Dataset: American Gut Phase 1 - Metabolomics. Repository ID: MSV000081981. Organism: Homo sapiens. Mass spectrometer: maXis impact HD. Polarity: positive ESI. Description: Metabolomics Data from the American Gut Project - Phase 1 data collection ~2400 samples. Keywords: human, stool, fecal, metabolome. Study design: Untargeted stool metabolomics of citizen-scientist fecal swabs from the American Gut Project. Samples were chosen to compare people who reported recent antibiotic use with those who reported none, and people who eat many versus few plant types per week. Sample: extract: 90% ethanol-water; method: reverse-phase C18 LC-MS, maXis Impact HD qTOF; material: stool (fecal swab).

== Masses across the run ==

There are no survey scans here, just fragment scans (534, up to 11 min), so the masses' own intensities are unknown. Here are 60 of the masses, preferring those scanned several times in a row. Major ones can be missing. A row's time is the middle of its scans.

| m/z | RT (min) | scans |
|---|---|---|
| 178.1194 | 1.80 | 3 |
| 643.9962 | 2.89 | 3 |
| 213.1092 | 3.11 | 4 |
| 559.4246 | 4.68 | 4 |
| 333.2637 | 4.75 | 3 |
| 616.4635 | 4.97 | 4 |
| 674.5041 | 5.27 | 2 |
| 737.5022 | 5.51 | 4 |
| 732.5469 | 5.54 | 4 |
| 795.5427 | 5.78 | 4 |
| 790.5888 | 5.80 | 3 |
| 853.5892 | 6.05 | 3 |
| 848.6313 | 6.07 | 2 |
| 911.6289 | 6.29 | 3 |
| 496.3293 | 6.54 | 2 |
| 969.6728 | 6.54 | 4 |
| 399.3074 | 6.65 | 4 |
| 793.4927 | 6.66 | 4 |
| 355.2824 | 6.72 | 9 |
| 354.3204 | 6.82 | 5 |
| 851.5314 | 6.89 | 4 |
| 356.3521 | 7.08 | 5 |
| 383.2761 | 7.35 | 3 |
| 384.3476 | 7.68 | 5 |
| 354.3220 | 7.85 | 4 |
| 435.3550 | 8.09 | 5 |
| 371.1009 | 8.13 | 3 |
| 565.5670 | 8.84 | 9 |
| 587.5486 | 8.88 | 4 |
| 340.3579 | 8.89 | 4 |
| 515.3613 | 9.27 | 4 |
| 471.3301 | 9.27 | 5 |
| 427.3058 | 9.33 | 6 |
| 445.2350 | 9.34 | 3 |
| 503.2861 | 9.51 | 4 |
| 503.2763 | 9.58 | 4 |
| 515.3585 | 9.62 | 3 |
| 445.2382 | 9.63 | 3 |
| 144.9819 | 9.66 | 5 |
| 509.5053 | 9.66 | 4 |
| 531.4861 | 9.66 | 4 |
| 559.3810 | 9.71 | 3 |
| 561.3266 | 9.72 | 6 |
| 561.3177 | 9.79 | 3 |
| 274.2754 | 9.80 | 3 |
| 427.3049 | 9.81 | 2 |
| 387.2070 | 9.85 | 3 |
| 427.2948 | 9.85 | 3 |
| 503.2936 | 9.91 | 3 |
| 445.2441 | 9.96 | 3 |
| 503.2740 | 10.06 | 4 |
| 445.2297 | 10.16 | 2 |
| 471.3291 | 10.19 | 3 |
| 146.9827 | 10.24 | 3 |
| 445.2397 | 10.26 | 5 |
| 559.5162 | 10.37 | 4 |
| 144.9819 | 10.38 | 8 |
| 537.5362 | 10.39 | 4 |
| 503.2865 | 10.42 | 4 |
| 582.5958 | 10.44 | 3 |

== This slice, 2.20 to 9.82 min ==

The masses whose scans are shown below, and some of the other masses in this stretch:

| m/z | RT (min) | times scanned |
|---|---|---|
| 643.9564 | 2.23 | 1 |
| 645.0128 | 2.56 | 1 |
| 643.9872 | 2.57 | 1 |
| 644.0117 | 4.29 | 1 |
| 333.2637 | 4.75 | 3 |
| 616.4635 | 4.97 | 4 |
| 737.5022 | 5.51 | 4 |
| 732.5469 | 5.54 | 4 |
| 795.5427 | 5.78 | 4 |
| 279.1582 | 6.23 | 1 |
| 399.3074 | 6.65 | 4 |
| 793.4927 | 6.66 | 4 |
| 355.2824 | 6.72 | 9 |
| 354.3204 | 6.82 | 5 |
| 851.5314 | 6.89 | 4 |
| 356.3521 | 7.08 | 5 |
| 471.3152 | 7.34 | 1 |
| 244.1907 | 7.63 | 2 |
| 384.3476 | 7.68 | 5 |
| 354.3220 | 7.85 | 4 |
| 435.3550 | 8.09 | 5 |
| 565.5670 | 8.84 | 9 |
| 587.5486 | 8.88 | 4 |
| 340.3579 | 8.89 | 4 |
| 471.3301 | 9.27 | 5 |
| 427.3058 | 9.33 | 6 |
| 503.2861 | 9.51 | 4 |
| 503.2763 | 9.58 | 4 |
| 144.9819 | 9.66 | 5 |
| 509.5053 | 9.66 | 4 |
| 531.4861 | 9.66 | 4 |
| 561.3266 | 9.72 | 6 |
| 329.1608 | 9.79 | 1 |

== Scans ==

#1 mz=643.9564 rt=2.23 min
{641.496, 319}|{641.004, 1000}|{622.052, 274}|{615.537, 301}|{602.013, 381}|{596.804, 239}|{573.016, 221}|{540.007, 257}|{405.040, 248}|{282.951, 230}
Likely inorganic or metal-containing ion.

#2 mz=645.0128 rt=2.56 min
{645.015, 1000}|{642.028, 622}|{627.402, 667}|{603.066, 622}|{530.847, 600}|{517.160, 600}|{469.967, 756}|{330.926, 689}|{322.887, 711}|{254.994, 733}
Likely inorganic or metal-containing ion.

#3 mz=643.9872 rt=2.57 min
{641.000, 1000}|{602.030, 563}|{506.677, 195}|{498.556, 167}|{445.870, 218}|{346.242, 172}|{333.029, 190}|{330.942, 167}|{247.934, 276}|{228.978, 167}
Likely inorganic or metal-containing ion.

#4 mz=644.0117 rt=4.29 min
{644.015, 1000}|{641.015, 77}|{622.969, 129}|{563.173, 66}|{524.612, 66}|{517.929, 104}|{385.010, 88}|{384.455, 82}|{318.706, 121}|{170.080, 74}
Likely inorganic or metal-containing ion.

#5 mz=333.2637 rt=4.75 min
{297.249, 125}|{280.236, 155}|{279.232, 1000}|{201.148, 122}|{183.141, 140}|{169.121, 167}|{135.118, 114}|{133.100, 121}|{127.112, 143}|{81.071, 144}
Ion C18H37O5+, likely [M+H]+ of C18H36O5; structure open. Likely class: Fatty Acyls.
Possible structures for C18H36O5 [M+H]+ (probability): 10,11,12-trihydroxyoctadecanoic acid, CCCCCCC(O)C(O)C(O)CCCCCCCCC(=O)O 0.09; 9,11,12-trihydroxyoctadecanoic acid, CCCCCCC(O)C(O)CC(O)CCCCCCCC(=O)O 0.04; 9,10,12-trihydroxyoctadecanoic acid, CCCCCCC(O)CC(O)C(O)CCCCCCCC(=O)O 0.04; Isophloionolic acid, O=C(O)CCCCCCCC(O)C(O)CCCCCCCCO 0.03; not listed 0.80
Peaks: 279.232 C18H31O2+; 201.148 C11H21O3+; 169.121 C10H17O2+; 133.100 C10H13+; 127.112 C8H15O+

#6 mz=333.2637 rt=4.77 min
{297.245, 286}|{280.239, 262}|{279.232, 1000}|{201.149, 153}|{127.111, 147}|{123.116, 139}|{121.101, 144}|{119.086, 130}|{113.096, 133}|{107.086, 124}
Ion C18H37O5+, likely [M+H]+ of C18H36O5; structure open. Likely class: Fatty Acyls.
Possible structures for C18H36O5 [M+H]+ (probability): 10,11,12-trihydroxyoctadecanoic acid, CCCCCCC(O)C(O)C(O)CCCCCCCCC(=O)O 0.09; 9,11,12-trihydroxyoctadecanoic acid, CCCCCCC(O)C(O)CC(O)CCCCCCCC(=O)O 0.04; 9,10,12-trihydroxyoctadecanoic acid, CCCCCCC(O)CC(O)C(O)CCCCCCCC(=O)O 0.04; Isophloionolic acid, O=C(O)CCCCCCCC(O)C(O)CCCCCCCCO 0.03; not listed 0.80
Peaks: 279.232 C18H31O2+; 201.149 C11H21O3+; 127.111 C8H15O+; 123.116 C9H15+; 121.101 C9H13+; 119.086 C9H11+; 113.096 C7H13O+; 107.086 C8H11+

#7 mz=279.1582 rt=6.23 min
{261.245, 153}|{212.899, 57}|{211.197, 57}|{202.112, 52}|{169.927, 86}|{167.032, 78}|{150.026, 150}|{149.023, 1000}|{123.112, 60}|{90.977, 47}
Ion C16H23O4+, likely [M+H]+ of C16H22O4; structure open.
Peaks: 149.023 C8H5O3+

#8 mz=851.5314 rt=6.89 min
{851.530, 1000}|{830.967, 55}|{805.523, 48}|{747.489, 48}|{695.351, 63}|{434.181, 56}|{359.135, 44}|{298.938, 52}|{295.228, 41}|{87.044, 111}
Neutral losses: CH2O2 to 805.523. By mass alone: 87.044 C4H7O2+.

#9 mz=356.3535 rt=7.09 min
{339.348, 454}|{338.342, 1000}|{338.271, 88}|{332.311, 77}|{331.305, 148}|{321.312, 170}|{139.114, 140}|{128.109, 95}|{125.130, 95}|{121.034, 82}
Ion formula C22H46NO2+; adduct and structure open.
Peaks: 338.342 C22H44NO+

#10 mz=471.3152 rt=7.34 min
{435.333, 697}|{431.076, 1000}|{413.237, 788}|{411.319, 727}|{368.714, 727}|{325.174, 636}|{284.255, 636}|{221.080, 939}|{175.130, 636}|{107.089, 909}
Tentative composition C25H44NO7+. What was isolated is the M+1 isotope of that ion.

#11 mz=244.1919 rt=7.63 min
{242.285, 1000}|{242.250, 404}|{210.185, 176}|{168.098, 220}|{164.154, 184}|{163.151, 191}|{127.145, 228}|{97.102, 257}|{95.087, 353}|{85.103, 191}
Tentative composition C13H26NO3+. A better scan would help confirm this.

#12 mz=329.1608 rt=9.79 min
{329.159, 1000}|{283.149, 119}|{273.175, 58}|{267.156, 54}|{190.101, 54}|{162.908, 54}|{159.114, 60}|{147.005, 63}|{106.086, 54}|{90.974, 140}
By mass alone: 106.086 C4H12NO2+.

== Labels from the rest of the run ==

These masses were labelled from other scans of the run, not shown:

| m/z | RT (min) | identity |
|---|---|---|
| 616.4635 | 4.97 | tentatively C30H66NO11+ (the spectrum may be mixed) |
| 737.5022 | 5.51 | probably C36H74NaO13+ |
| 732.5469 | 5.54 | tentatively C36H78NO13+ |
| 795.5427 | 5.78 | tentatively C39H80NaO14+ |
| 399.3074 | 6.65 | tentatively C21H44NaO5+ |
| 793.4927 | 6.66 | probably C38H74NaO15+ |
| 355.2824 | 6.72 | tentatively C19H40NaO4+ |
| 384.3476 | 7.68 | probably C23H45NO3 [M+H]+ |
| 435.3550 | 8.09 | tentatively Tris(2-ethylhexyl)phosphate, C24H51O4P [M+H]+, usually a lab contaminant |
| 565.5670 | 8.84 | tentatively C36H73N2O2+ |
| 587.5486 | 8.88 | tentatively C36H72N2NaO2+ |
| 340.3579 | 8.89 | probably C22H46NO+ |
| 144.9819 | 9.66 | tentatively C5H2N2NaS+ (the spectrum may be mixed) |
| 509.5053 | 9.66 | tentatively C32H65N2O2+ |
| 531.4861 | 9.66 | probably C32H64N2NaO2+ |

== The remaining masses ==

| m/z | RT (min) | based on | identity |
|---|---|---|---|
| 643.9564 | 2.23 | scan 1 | probably an inorganic or metal-containing ion |
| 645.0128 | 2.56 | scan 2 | probably an inorganic or metal-containing ion |
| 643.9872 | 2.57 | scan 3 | probably an inorganic or metal-containing ion |
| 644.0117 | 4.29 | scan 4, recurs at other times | probably an inorganic or metal-containing ion (perhaps background, or a peak's tail) |
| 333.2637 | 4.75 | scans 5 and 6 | probably C18H36O5 [M+H]+ |
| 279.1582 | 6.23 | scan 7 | probably C16H22O4 [M+H]+ |
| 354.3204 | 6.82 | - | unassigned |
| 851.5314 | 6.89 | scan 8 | unassigned |
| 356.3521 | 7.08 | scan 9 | C22H46NO2+ |
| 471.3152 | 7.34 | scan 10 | perhaps an isotope peak of C25H44NO7+ |
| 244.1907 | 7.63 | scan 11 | tentatively C13H26NO3+ |
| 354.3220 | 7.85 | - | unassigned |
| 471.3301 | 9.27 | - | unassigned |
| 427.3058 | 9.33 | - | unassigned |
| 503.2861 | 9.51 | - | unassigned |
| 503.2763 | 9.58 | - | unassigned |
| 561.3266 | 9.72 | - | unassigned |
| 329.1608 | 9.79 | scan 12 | unassigned |